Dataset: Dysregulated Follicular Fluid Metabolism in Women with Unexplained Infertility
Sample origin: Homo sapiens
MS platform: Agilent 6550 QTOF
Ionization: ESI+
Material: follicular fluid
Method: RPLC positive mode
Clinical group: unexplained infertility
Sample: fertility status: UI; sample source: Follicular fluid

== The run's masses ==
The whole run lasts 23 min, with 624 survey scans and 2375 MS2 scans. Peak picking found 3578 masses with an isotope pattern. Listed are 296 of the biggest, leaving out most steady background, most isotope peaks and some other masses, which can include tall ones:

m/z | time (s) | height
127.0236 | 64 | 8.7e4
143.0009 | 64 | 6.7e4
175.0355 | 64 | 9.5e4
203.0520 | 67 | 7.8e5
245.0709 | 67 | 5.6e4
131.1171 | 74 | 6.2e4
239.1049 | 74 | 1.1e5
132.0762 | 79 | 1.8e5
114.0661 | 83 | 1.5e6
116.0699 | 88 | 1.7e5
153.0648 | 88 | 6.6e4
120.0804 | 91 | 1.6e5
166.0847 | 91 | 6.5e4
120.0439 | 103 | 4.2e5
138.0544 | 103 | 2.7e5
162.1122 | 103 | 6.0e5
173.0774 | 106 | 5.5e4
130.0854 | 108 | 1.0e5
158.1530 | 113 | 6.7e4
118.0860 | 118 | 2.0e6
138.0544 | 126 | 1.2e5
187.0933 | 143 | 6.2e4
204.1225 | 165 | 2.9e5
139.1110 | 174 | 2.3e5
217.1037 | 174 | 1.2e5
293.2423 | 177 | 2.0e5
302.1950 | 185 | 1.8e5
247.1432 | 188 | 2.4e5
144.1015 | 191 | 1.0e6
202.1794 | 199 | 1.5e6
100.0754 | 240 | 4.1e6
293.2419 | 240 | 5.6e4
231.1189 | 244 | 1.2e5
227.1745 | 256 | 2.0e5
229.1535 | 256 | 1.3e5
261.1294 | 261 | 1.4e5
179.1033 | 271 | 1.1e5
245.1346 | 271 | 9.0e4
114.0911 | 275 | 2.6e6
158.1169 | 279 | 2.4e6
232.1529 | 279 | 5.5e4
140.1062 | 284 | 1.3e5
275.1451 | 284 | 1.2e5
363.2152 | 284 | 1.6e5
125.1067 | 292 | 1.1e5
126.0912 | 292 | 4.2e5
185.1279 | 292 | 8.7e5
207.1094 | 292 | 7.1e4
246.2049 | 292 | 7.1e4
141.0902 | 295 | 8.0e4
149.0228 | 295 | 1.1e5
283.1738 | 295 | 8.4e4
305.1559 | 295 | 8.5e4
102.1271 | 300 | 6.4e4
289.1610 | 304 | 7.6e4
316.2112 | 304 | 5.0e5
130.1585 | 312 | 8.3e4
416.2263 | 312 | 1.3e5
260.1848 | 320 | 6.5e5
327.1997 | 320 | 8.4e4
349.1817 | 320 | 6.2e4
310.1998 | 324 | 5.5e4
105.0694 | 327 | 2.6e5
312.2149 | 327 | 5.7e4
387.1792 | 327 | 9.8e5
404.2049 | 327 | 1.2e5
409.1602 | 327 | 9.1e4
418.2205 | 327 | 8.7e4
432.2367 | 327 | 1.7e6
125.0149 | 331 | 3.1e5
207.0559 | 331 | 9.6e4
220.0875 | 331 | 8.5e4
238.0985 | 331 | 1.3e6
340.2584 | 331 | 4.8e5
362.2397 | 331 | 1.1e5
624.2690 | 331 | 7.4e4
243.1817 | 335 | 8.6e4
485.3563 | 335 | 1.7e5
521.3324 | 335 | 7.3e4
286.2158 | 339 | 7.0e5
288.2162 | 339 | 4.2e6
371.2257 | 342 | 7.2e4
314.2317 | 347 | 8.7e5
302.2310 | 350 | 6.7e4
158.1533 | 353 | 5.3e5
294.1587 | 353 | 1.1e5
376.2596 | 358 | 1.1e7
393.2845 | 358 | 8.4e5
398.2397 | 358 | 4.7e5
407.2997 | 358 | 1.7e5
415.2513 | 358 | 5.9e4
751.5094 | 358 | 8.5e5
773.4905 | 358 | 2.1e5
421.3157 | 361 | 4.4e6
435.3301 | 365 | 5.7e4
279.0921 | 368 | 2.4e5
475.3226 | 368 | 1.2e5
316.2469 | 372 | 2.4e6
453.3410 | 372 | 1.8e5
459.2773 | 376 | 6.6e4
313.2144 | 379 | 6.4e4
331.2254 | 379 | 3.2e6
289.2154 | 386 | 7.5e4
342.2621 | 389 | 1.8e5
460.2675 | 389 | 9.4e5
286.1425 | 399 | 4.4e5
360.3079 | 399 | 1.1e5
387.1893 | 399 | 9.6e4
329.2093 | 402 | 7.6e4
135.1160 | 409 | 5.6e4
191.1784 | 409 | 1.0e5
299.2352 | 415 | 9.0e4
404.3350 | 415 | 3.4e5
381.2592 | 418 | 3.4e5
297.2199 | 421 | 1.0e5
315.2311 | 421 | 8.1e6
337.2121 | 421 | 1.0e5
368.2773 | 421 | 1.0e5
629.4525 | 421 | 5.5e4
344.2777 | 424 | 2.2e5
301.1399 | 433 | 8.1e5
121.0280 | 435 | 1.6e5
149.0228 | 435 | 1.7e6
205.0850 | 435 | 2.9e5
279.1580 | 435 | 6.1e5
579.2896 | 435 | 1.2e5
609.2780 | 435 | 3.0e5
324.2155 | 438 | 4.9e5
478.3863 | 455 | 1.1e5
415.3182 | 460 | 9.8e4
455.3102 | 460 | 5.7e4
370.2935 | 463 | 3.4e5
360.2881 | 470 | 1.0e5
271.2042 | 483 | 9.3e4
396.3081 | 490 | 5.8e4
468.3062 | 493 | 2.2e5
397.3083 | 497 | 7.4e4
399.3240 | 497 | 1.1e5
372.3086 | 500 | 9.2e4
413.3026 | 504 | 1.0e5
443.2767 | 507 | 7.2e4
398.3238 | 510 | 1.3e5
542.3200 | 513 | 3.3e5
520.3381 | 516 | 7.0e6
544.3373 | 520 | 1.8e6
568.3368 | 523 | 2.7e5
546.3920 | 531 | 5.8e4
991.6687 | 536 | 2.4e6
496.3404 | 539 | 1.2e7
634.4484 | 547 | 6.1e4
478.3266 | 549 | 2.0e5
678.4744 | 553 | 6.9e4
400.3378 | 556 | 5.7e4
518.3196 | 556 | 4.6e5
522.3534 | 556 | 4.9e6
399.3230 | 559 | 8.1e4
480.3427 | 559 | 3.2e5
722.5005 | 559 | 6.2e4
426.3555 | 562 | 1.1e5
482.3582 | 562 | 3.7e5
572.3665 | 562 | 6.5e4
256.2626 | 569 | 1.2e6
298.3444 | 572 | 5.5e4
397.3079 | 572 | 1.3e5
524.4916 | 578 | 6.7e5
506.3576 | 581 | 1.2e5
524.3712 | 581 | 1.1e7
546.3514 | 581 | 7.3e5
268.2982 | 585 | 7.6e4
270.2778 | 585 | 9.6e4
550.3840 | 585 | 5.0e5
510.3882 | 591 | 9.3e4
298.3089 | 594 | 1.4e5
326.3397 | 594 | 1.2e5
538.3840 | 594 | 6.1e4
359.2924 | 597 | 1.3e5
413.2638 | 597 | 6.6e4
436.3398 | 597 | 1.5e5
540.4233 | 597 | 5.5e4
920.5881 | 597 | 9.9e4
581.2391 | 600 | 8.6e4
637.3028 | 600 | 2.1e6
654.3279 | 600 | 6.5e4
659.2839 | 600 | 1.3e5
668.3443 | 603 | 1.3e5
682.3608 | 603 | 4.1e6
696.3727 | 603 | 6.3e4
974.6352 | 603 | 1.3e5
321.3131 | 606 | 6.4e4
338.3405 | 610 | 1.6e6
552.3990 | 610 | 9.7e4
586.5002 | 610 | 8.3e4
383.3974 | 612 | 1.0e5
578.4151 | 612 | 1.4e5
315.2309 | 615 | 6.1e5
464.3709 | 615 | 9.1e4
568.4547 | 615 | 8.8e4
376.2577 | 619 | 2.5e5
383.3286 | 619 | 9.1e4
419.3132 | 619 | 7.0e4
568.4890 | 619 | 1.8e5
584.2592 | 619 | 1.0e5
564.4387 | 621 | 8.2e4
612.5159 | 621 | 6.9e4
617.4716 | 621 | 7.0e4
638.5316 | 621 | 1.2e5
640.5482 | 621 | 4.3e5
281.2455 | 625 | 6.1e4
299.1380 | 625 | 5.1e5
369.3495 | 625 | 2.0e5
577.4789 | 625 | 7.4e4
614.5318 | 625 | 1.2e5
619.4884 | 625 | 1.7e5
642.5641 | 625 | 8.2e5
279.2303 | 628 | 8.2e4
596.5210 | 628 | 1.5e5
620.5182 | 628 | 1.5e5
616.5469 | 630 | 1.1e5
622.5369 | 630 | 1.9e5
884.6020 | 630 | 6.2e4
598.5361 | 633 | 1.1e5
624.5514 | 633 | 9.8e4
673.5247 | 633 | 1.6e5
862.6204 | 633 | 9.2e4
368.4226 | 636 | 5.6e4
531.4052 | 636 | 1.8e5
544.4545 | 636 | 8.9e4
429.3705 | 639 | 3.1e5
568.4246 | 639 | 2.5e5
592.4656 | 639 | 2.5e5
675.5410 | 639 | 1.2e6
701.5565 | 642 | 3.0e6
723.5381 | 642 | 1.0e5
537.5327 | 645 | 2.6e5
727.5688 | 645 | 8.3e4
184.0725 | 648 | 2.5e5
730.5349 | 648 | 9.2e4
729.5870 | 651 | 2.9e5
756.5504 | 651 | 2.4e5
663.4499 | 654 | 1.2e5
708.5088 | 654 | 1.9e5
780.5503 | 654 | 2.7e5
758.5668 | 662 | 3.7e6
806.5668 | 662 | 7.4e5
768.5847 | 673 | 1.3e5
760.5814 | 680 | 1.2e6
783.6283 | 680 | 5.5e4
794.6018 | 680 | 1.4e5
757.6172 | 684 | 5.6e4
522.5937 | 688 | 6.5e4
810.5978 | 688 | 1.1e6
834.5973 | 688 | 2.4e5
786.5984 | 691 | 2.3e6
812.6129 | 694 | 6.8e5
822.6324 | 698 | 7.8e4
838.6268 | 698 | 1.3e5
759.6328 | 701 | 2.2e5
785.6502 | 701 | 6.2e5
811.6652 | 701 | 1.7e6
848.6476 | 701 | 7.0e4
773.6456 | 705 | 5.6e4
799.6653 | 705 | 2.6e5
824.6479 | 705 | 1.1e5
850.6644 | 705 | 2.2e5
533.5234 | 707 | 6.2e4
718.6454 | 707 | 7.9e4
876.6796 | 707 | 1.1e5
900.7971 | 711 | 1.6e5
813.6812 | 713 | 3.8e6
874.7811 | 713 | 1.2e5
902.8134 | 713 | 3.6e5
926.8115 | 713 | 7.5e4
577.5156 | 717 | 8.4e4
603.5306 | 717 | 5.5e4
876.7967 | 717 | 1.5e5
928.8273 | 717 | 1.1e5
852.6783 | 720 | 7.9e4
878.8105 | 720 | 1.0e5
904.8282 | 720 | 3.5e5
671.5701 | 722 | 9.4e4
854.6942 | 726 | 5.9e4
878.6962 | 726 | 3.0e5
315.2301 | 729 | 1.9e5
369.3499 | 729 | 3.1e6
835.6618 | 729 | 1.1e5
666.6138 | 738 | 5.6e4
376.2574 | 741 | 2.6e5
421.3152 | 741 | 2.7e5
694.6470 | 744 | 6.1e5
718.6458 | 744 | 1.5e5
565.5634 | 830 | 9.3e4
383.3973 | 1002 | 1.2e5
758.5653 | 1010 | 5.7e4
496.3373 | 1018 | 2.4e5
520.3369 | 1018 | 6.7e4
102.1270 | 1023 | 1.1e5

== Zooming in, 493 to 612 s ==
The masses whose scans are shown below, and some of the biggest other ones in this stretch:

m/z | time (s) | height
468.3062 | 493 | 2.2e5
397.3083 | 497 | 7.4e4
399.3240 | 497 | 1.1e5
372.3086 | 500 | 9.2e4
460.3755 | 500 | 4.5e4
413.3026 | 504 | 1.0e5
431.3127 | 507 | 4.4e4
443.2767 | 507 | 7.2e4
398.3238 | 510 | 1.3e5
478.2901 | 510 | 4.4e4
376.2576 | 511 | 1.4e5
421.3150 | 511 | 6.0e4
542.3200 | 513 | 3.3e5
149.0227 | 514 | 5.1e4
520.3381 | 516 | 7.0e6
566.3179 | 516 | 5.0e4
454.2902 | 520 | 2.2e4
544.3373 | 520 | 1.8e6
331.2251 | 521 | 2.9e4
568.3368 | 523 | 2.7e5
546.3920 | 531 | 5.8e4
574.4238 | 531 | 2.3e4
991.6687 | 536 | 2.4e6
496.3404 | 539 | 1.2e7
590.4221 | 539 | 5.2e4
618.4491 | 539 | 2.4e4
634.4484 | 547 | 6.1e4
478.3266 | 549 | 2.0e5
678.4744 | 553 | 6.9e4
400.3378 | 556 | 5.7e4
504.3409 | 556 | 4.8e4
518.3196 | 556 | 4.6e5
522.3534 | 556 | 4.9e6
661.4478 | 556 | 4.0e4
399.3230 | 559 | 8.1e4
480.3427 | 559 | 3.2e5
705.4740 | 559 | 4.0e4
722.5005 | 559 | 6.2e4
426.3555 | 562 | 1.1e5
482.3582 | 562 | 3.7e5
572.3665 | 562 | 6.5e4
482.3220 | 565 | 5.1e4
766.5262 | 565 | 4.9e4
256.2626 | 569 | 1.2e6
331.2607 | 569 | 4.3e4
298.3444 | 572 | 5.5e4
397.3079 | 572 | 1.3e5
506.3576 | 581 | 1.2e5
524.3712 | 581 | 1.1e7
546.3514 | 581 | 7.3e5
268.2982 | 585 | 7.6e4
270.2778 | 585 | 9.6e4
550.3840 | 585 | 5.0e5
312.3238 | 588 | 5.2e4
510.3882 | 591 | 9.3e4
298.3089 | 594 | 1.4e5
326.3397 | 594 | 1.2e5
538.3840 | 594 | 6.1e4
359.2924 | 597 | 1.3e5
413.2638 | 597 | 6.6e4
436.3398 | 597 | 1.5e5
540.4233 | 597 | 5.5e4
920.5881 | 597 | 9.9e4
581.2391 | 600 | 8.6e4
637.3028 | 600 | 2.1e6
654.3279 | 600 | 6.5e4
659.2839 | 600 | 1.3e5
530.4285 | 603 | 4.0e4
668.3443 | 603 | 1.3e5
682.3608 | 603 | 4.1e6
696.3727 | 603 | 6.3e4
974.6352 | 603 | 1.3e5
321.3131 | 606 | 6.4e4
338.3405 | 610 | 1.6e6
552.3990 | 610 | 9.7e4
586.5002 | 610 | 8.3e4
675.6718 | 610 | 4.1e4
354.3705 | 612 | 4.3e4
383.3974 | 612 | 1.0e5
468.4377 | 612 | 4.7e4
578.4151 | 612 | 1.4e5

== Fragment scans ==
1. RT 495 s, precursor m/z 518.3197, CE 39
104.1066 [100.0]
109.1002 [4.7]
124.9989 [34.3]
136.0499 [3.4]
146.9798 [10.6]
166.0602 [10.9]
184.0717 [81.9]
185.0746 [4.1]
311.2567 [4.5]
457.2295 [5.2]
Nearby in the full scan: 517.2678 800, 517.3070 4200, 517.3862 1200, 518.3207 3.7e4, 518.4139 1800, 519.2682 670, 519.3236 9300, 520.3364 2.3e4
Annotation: Ion C26H49NO7P+, likely [M+H]+ of C26H48NO7P; structure open. Likely class: Glycerophospholipids.
Peak formulas, by exact mass: 104.1066 = C5H14NO+; 109.1002 = C8H13+; 124.9989 = C2H6O4P+; 184.0717 = C5H15NO4P+; 311.2567 = C19H35O3+

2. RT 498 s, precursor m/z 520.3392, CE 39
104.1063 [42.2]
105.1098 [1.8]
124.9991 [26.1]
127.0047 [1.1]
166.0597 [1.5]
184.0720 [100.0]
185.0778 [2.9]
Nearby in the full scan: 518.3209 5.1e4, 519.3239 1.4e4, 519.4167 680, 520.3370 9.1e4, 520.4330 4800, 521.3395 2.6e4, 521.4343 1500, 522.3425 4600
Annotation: Level 3: LPC 18:2 | C26H50NO7P | [M+H]+. The chain is known only by its carbons and double bonds.
Peak formulas, by exact mass: 104.1063 = C5H14NO+; 124.9991 = C2H6O4P+; 184.0720 = C5H15NO4P+

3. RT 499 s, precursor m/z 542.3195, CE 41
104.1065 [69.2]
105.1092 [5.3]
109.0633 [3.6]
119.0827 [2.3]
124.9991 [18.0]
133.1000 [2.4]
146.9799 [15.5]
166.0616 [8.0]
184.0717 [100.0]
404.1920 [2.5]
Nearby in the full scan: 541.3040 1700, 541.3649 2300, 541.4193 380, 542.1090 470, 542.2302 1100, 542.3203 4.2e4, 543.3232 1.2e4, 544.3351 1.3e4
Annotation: Appears at about the same time as scan 2, and together they fit one molecule, C26H50NO7P, as [M+H]+ there and [M+Na]+ here. From this scan alone: Probably LPC 20:5, C28H48NO7P, as [M+H]+.
Peak formulas, by exact mass: 104.1065 = C5H14NO+; 124.9991 = C2H6O4P+; 166.0616 = C5H13NO3P+; 184.0717 = C5H15NO4P+

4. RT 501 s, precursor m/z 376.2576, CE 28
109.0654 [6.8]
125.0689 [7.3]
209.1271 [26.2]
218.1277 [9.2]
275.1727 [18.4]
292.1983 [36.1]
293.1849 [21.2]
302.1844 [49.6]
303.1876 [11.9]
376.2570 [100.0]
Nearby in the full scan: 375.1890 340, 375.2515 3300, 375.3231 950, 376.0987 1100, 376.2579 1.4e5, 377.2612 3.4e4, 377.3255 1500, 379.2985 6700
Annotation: Tentatively CC(C)(C)C(=O)Nc1cc(NC(=O)C(C)(C)C)cc(NC(=O)C(C)(C)C)c1 (C21H33N3O3, [M+H]+). A better scan would help confirm this.
Peak formulas, by exact mass: 209.1271 = C11H17N2O2+; 218.1277 = C12H16N3O+; 275.1727 = C16H23N2O2+; 293.1849 = C16H25N2O3+ (C5H9N lost); 302.1844 = C17H24N3O2+ (C4H10O lost); 376.2570 = precursor
Ranked candidates for C21H33N3O3 [M+H]+: 62% CC(C)(C)C(=O)Nc1cc(NC(=O)C(C)(C)C)cc(NC(=O)C(C)(C)C)c1; 4% N-[3,5-bis(2-methylbutanoylamino)phenyl]-2-methylbutanamide, CCC(C)C(=O)Nc1cc(NC(=O)C(C)CC)cc(NC(=O)C(C)CC)c1; 34% not listed

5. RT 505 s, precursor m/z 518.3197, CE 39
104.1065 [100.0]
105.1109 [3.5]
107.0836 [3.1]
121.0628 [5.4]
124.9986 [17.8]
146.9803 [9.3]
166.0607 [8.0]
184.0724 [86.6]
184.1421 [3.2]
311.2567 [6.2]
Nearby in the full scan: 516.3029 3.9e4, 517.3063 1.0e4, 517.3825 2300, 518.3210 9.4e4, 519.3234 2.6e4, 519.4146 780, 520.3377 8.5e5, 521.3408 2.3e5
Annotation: Ion C26H49NO7P+, likely [M+H]+ of C26H48NO7P; structure open. Likely class: Glycerophospholipids.
Peak formulas, by exact mass: 104.1065 = C5H14NO+; 124.9986 = C2H6O4P+; 184.0724 = C5H15NO4P+; 311.2567 = C19H35O3+

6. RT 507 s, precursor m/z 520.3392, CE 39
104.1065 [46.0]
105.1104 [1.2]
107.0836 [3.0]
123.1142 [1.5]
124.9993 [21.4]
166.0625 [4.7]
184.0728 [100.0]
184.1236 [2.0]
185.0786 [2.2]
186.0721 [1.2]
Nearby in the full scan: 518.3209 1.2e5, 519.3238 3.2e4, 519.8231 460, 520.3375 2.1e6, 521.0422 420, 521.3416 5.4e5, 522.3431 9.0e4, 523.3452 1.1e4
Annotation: [M+H]+ of LPC 18:2, C26H50NO7P (rule-based lipid annotation).
Peak formulas, by exact mass: 104.1065 = C5H14NO+; 124.9993 = C2H6O4P+; 166.0625 = C5H13NO3P+; 184.0728 = C5H15NO4P+

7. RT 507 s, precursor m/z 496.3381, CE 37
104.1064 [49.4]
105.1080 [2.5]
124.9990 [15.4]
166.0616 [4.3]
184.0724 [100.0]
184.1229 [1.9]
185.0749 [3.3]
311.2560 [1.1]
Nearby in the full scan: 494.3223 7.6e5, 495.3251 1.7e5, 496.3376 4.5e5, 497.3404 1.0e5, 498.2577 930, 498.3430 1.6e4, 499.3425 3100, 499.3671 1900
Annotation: Lipid: LPC 16:0 (C24H50NO7P, [M+H]+). The spectrum gives chain length, not branching or attachment site.
Peak formulas, by exact mass: 104.1064 = C5H14NO+; 124.9990 = C2H6O4P+; 166.0616 = C5H13NO3P+; 184.0724 = C5H15NO4P+

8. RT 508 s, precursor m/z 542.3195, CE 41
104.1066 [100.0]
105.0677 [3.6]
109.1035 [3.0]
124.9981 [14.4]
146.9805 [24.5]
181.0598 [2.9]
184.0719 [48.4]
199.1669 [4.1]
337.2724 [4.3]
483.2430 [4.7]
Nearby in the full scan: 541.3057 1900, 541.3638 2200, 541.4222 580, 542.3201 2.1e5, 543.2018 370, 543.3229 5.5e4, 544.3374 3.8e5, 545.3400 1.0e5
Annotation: Comes out with scan 2, and the two masses fit one molecule, C26H50NO7P, as [M+H]+ there and [M+Na]+ here. Probably LPC 18:2, C26H50NO7P, as [M+Na]+.
Peak formulas, by exact mass: 104.1066 = C5H14NO+; 146.9805 = C2H5NaO4P+; 337.2724 = C21H37O3+; 483.2430 = C23H41NaO7P+ (C3H9N lost)

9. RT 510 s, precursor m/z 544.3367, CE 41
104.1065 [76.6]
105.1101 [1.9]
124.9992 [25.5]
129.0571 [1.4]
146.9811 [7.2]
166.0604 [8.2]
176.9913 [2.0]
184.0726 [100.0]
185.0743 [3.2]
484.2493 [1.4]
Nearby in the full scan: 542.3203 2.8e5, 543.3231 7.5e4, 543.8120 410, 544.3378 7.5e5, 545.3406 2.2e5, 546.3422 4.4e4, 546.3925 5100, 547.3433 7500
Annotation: Probably LPC 20:4, C28H50NO7P, as [M+H]+.
Peak formulas, by exact mass: 104.1065 = C5H14NO+; 124.9992 = C2H6O4P+; 184.0726 = C5H15NO4P+

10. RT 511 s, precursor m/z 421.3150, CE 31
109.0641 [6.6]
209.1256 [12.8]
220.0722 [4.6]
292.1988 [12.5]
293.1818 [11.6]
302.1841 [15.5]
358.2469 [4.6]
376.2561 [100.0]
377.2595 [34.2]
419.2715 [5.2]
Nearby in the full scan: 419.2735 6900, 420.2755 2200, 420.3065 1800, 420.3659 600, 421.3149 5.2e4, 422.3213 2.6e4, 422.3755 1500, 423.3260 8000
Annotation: Mass differences fit C2H7N to 376.2561. Small ions: 109.0641 C7H9O+.

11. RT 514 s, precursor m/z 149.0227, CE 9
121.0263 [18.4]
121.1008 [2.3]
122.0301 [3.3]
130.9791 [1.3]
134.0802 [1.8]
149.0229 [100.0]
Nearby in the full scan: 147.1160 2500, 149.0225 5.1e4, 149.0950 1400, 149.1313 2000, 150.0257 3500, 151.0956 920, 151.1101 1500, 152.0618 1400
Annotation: The ion is C8H5O3+. A better scan would help confirm this.

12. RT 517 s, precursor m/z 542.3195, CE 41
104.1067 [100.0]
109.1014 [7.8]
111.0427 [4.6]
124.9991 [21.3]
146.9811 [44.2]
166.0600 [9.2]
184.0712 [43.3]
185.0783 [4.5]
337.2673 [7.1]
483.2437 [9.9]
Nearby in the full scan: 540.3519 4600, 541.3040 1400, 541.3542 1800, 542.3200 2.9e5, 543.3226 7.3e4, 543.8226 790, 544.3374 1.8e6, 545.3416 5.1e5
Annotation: This mass peaks at the same time as that of scan 2, and together they fit one molecule, C26H50NO7P, as [M+H]+ there and [M+Na]+ here. Probably LPC 18:2, C26H50NO7P, as [M+Na]+.
Peak formulas, by exact mass: 104.1067 = C5H14NO+; 109.1014 = C8H13+; 111.0427 = C6H7O2+; 146.9811 = C2H5NaO4P+; 483.2437 = C23H41NaO7P+ (C3H9N lost)

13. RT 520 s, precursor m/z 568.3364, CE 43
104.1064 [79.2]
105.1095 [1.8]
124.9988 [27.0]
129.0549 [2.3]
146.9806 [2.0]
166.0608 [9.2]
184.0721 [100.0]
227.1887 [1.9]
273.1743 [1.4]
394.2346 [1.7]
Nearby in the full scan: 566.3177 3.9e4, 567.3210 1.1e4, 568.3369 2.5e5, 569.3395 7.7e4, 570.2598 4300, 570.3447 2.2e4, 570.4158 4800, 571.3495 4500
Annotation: Ion C30H51NO7P+, likely [M+H]+ of C30H50NO7P; structure open.
Peak formulas, by exact mass: 104.1064 = C5H14NO+; 124.9988 = C2H6O4P+; 166.0608 = C5H13NO3P+; 184.0721 = C5H15NO4P+

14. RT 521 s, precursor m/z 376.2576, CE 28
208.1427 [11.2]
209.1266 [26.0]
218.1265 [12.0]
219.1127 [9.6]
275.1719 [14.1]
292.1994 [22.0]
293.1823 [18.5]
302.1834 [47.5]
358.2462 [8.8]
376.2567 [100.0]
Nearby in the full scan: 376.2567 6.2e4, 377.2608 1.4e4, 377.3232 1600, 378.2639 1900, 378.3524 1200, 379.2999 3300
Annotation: Tentatively CC(C)(C)C(=O)Nc1cc(NC(=O)C(C)(C)C)cc(NC(=O)C(C)(C)C)c1 (C21H33N3O3, [M+H]+). Likely class: Benzene and substituted derivatives.
Peak formulas, by exact mass: 208.1427 = C11H18N3O+; 209.1266 = C11H17N2O2+; 218.1265 = C12H16N3O+; 292.1994 = C16H26N3O2+ (C5H8O lost); 302.1834 = C17H24N3O2+ (C4H10O lost); 358.2462 = C21H32N3O2+ (H2O lost); 376.2567 = precursor
Ranked candidates for C21H33N3O3 [M+H]+: 51% CC(C)(C)C(=O)Nc1cc(NC(=O)C(C)(C)C)cc(NC(=O)C(C)(C)C)c1; 49% not listed

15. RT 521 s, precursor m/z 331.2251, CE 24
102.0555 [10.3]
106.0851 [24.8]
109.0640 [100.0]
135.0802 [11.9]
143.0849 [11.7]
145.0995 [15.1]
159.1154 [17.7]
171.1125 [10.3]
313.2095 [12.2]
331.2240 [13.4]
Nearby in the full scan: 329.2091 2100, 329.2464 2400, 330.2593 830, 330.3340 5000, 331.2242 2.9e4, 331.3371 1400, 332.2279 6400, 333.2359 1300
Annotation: The ion is C21H31O3+. Likely class: Steroids and steroid derivatives.
Peak formulas, by exact mass: 109.0640 = C7H9O+; 135.0802 = C9H11O+; 143.0849 = C11H11+; 145.0995 = C11H13+; 159.1154 = C12H15+; 331.2240 = precursor
Ranked candidates for C21H30O3 [M+H]+: 12% 16alpha-hydroxyprogesterone, CC(=O)C1C(O)CC2C3CCC4=CC(=O)CCC4(C)C3CCC21C; 10% hydroxyprogesterone, CC(=O)C1(O)CCC2C3CCC4=CC(=O)CCC4(C)C3CCC21C; 7% CC(=O)C1CCC2(O)C3CCC4=CC(=O)CCC4(C)C3CCC12C; 71% not listed

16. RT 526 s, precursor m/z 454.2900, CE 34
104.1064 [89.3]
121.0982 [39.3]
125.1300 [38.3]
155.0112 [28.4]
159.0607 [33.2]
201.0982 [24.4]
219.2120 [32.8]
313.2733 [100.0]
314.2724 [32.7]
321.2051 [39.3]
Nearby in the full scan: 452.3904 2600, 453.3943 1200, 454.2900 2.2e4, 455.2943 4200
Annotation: lysophosphatidylethanolamine; LPE 16:0; C21H44NO7P; [M+H]+. Branching and the place of the chain on the backbone are not determined.
Peak formulas, by exact mass: 313.2733 = C19H37O3+; 321.2051 = C19H29O4+

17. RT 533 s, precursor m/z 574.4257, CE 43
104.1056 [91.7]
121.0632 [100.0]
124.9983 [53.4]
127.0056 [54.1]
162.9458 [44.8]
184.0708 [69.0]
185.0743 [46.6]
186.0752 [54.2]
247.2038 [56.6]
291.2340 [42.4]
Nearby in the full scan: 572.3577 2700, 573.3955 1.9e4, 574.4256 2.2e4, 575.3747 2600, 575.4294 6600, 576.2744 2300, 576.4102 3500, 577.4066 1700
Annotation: Unknown.

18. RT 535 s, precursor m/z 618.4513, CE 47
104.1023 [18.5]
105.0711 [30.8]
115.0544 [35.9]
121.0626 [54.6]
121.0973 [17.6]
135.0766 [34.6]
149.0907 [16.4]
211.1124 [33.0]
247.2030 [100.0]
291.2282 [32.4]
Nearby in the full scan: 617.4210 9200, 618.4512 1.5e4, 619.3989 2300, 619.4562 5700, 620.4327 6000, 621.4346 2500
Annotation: Small ions: 149.0907 C5H13N2O3+.

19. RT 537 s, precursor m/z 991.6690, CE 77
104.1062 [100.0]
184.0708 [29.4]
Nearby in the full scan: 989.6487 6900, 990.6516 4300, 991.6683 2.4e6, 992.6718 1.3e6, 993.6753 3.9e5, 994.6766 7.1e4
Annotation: Tentatively the lipid LPC 16:0 (C24H50NO7P, [2M+H]+). Another ion of the same compound would help confirm this.
Peak formulas, by exact mass: 104.1062 = C5H14NO+

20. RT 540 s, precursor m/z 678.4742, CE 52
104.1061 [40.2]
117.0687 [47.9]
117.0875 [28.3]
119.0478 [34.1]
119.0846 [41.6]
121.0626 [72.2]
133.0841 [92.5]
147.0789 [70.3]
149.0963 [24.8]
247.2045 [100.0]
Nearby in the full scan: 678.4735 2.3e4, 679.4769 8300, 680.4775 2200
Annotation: Small ions: 119.0846 C9H11+, 117.0687 C9H9+, 104.1061 C5H14NO+. Commonly read as 104.1061 (choline), though other structures fit.

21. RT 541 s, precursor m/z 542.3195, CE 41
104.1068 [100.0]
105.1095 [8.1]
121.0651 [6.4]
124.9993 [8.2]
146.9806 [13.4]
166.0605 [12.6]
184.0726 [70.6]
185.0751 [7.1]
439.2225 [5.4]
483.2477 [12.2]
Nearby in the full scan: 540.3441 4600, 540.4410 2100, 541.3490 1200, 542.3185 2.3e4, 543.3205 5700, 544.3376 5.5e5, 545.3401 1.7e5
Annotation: This mass peaks at the same time as that of scan 2, and the two masses fit one molecule, C26H50NO7P, as [M+H]+ there and [M+Na]+ here. Probably LPC 18:2, C26H50NO7P, as [M+Na]+.
Peak formulas, by exact mass: 104.1068 = C5H14NO+; 146.9806 = C2H5NaO4P+; 483.2477 = C23H41NaO7P+ (C3H9N lost)

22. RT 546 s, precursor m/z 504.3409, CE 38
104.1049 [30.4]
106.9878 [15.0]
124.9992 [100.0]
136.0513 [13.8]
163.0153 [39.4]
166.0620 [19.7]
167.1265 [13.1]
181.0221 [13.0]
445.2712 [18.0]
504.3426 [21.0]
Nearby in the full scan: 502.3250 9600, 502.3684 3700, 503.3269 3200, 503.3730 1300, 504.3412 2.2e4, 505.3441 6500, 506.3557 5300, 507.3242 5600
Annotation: Tentatively the lipid LPC 18:1 (C26H52NO7P, [M+H-H2O]+). Another ion of the same compound would help confirm this.
Peak formulas, by exact mass: 106.9878 = C2H4O3P+; 124.9992 = C2H6O4P+; 163.0153 = C5H8O4P+; 166.0620 = C5H13NO3P+; 504.3426 = precursor

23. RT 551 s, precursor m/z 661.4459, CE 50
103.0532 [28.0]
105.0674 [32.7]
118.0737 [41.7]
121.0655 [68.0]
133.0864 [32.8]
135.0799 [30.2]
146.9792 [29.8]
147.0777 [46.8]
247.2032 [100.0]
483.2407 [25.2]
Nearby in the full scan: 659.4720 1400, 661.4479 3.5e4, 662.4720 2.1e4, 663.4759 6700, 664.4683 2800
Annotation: Small ions: 135.0799 C9H11O+, 103.0532 C8H7+.

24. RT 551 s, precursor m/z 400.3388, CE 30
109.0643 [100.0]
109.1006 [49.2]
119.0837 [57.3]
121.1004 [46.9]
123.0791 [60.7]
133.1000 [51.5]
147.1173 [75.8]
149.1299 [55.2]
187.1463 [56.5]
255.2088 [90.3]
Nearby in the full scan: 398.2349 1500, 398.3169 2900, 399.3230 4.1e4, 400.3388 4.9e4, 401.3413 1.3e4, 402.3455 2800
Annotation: Tentative composition C23H46NO4+. A better scan would help confirm this.
Peak formulas, by exact mass: 109.0643 = C7H9O+; 109.1006 = C8H13+; 121.1004 = C9H13+; 123.0791 = C8H11O+; 133.1000 = C10H13+; 187.1463 = C14H19+

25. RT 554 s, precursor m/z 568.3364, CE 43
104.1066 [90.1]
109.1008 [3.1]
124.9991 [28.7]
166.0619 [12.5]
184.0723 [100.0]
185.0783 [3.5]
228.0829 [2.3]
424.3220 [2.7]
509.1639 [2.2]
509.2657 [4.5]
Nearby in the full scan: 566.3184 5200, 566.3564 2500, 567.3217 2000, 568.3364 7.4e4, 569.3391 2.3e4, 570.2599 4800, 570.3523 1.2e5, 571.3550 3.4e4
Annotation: Ion C30H51NO7P+, likely [M+H]+ of C30H50NO7P; structure open. Likely class: Glycerophospholipids.
Peak formulas, by exact mass: 104.1066 = C5H14NO+; 124.9991 = C2H6O4P+; 166.0619 = C5H13NO3P+; 184.0723 = C5H15NO4P+; 509.2657 = C27H42O7P+ (C3H9N lost)

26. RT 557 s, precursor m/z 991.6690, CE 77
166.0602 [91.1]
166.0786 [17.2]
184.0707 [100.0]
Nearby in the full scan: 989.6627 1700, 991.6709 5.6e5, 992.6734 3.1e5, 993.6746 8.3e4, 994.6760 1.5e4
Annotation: Tentative composition C48H101N2O14P2+. Another ion of the same compound would help confirm this.

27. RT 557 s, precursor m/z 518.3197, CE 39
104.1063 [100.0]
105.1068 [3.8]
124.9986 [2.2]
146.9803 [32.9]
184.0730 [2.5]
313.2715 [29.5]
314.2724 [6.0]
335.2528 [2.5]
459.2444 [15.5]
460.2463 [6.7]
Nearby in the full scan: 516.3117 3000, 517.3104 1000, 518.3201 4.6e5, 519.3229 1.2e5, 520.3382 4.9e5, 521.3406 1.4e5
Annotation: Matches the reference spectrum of LPC 16:0: C24H50NO7P, ion [M+Na]+. The spectrum gives chain length, not branching or attachment site.
Peak formulas, by exact mass: 104.1063 = C5H14NO+; 146.9803 = C2H5NaO4P+; 313.2715 = C19H37O3+; 459.2444 = C21H41NaO7P+ (C3H9N lost)

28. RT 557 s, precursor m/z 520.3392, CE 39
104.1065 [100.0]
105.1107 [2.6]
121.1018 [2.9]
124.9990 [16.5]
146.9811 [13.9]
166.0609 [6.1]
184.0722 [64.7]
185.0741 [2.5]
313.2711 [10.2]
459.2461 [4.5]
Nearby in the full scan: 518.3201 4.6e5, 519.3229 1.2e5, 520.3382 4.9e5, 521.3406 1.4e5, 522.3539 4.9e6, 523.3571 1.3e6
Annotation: Ion C26H51NO7P+, likely [M+H]+ of C26H50NO7P; structure open. Likely class: Glycerophospholipids.
Peak formulas, by exact mass: 104.1065 = C5H14NO+; 124.9990 = C2H6O4P+; 166.0609 = C5H13NO3P+; 184.0722 = C5H15NO4P+; 313.2711 = C19H37O3+

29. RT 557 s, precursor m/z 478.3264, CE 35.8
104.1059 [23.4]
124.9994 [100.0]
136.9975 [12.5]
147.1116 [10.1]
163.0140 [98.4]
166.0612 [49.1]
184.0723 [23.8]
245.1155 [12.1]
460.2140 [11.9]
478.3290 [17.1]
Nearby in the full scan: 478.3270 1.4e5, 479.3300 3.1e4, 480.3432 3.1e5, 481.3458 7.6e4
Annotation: The ion is C24H49NO6P+. Likely class: Glycerophospholipids.
Peak formulas, by exact mass: 104.1059 = C5H14NO+; 124.9994 = C2H6O4P+; 163.0140 = C5H8O4P+; 166.0612 = C5H13NO3P+; 184.0723 = C5H15NO4P+; 245.1155 = C15H17O3+; 478.3290 = precursor

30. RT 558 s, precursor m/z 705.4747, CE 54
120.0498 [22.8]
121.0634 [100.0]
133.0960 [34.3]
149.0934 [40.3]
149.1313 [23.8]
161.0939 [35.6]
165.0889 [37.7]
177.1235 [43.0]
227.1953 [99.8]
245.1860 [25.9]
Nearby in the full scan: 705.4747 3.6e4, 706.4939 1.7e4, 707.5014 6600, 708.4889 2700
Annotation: Small ions: 149.1313 C11H17+, 133.0960 C5H13N2O2+.

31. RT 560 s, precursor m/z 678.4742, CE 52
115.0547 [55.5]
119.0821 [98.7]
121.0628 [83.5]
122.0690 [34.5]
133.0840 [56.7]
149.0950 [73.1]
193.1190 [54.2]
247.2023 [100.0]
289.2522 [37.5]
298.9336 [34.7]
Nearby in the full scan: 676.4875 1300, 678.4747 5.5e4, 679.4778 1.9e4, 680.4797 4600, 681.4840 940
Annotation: Unknown.

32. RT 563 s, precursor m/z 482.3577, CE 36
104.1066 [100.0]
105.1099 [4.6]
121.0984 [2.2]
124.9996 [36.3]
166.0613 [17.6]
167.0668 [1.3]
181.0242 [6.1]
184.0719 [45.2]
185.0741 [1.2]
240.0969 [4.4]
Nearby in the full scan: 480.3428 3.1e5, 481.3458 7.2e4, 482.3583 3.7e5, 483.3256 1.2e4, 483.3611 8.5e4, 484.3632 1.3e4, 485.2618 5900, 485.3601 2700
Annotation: LPC O-16:0, C24H52NO6P, [M+H]+ (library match). Alternative with the same formula: PC O-16:0. Belongs to ether lysophosphatidylcholine.
Peak formulas, by exact mass: 104.1066 = C5H14NO+; 124.9996 = C2H6O4P+; 181.0242 = C5H10O5P+; 184.0719 = C5H15NO4P+

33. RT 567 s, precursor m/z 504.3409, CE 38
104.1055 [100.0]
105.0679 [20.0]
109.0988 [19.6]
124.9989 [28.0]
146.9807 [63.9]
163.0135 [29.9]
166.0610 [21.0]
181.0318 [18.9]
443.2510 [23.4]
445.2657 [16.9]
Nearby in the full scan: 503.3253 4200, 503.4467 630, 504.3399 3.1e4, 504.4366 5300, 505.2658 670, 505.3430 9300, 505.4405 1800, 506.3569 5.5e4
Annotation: Comes out with scan 32, and together they fit one molecule, C24H52NO6P, as [M+H]+ there and [M+Na]+ here. Going by this scan only: Tentative composition C26H51NO6P+. Another ion of the same compound would help confirm this.

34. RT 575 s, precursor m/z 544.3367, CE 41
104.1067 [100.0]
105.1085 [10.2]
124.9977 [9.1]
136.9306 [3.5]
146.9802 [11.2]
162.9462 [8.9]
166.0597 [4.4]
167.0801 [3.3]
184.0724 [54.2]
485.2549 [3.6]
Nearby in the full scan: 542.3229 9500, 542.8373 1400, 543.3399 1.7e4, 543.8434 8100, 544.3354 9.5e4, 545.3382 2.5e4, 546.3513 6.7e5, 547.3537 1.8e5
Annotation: Tentatively the lipid LPC 18:1 (C26H52NO7P, [M+Na]+). Another ion of the same compound would help confirm this.
Peak formulas, by exact mass: 104.1067 = C5H14NO+; 146.9802 = C2H5NaO4P+

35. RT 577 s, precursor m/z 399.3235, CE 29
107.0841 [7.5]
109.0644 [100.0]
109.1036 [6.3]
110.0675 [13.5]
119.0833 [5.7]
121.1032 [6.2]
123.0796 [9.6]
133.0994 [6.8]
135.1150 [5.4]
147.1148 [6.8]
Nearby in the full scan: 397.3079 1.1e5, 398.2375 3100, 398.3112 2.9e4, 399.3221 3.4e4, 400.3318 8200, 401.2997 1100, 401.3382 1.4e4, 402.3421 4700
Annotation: Ranked ion formulas (unconfirmed): C27H43O2+ 0.81. Under C27H43O2+: fragments: 123.0796 C8H11O+, 109.0644 C7H9O+, 107.0841 C8H11+.

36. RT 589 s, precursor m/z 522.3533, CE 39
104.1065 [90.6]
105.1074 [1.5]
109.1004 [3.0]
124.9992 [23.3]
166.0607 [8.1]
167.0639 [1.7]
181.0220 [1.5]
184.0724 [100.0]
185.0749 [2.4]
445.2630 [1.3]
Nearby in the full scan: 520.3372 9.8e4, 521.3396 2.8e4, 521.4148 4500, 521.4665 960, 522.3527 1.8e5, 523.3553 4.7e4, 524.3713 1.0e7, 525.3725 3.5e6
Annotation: LPC 18:1, C26H52NO7P, [M+H]+; lysophosphatidylcholine by its class-specific fragments.
Peak formulas, by exact mass: 104.1065 = C5H14NO+; 124.9992 = C2H6O4P+; 184.0724 = C5H15NO4P+

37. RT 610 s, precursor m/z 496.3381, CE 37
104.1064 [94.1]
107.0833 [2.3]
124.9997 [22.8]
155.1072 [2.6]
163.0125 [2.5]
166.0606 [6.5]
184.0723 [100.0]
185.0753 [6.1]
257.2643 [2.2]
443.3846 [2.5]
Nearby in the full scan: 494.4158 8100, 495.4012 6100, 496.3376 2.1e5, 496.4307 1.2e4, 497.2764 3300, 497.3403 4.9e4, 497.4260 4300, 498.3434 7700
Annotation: [M+H]+ of LPC 16:0, C24H50NO7P (rule-based lipid annotation). The spectrum gives chain length, not branching or attachment site.
Peak formulas, by exact mass: 104.1064 = C5H14NO+; 124.9997 = C2H6O4P+; 184.0723 = C5H15NO4P+

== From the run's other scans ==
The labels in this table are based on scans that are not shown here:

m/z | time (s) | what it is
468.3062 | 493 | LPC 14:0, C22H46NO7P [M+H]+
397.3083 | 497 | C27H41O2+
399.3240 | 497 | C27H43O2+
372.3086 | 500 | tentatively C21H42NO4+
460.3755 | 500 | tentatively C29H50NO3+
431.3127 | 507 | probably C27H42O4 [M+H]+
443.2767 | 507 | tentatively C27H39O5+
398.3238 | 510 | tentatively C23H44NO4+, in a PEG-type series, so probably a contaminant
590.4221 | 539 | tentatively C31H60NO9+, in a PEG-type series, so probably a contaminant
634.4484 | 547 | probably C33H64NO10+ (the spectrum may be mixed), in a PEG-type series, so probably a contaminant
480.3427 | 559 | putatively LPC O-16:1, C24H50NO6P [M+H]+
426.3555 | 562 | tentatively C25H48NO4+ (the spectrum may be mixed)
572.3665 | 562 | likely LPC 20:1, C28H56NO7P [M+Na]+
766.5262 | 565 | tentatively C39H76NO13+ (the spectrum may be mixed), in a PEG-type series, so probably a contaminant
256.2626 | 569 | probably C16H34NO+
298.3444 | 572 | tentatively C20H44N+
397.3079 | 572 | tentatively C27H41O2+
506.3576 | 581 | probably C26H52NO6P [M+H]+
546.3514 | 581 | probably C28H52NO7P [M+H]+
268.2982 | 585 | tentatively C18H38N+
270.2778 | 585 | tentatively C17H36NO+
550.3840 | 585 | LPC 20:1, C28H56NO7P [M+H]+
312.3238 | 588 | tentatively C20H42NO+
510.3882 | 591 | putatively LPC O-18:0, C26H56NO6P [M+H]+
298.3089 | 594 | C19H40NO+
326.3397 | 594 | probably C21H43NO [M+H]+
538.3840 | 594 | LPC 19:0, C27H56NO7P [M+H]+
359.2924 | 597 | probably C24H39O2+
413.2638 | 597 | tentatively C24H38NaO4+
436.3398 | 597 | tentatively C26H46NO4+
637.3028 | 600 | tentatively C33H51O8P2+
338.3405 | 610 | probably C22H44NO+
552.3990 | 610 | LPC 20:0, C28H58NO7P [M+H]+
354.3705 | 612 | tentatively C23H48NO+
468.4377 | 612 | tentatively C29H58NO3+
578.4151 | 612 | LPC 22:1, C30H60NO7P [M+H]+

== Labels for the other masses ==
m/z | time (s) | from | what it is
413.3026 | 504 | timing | probably [M+H-H2O]+ of the molecule that gives 431.3127 (C27H42O4)
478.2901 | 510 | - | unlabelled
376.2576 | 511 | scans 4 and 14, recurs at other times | tentatively CC(C)(C)C(=O)Nc1cc(NC(=O)C(C)(C)C)cc(NC(=O)C(C)(C)C)c1, C21H33N3O3 [M+H]+, usually a lab contaminant (perhaps background, or a peak's tail)
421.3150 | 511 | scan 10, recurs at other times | unlabelled (perhaps background, or a peak's tail)
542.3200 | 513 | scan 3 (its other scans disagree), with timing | likely LPC 20:5, C28H48NO7P [M+H]+, though it may just be [M+Na]+ of the molecule that gives 520.3381 (LPC 18:2)
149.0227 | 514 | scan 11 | probably C8H5O3+
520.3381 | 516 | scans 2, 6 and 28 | LPC 18:2, C26H50NO7P [M+H]+
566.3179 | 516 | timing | probably [M+Na]+ of the molecule that gives 544.3373 (likely LPC 20:4)
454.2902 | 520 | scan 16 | LPE 16:0, C21H44NO7P [M+H]+
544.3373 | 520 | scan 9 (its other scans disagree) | likely LPC 20:4, C28H50NO7P [M+H]+
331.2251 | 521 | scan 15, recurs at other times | C21H31O3+ (perhaps background, or a peak's tail)
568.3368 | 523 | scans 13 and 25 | probably C30H50NO7P [M+H]+
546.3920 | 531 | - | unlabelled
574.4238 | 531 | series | probably an ethoxylated polymer, one of a series 44.026 Da apart in neutral mass
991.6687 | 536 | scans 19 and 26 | tentatively LPC 16:0, C24H50NO7P [2M+H]+
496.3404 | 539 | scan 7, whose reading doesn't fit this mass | unlabelled
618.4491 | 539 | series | probably an ethoxylated polymer, one of a series 44.026 Da apart in neutral mass
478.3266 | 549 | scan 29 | C24H49NO6P+
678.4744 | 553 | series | probably an ethoxylated polymer, one of a series 44.026 Da apart in neutral mass
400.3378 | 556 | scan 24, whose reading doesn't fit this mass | unlabelled
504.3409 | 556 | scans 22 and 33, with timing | tentatively LPC 18:1, C26H52NO7P [M+H-H2O]+, though it may just be [M+Na]+ of the molecule that gives 482.3582 (putatively LPC O-16:0 or an isomer)
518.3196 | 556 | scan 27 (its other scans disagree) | putatively LPC 16:0, C24H50NO7P [M+Na]+
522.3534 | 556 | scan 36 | LPC 18:1, C26H52NO7P [M+H]+
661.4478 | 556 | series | probably an ethoxylated polymer, one of a series 44.026 Da apart in neutral mass
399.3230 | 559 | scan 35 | unlabelled
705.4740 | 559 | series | probably an ethoxylated polymer, one of a series 44.026 Da apart in neutral mass
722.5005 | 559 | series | probably an ethoxylated polymer, one of a series 44.026 Da apart in neutral mass
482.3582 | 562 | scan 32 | putatively LPC O-16:0 or an isomer, C24H52NO6P [M+H]+
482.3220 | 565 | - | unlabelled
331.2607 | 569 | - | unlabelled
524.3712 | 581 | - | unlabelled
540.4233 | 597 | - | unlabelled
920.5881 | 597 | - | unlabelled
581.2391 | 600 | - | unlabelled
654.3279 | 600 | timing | probably [M+NH4]+ of the molecule that gives 637.3028 (tentatively C33H50O8P2)
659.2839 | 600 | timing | probably [M+Na]+ of the molecule that gives 637.3028 (tentatively C33H50O8P2)
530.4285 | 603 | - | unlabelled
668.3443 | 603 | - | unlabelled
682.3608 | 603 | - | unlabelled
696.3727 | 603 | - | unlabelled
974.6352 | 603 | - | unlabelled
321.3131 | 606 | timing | probably [M+H-NH3]+ of the molecule that gives 338.3405 (C22H43NO)
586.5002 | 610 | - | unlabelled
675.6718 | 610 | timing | probably [2M+H]+ of the molecule that gives 338.3405 (C22H43NO)
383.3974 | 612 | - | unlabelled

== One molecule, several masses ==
- At 507 s, 2 masses probably come from one molecule, C27H42O4: 431.3127 [M+H]+ and 413.3026 [M+H-H2O]+.
- At 520 s, 2 masses probably come from one molecule, likely LPC 20:4 (C28H50NO7P): 544.3373 [M+H]+ and 566.3179 [M+Na]+.
- At 600 s, 3 masses probably come from one molecule, C33H50O8P2: 637.3028 [M+H]+, 659.2839 [M+Na]+ and 654.3279 [M+NH4]+.
- At 610 s, 3 masses probably come from one molecule, C22H43NO: 338.3405 [M+H]+, 675.6718 [2M+H]+ and 321.3131 [M+H-NH3]+.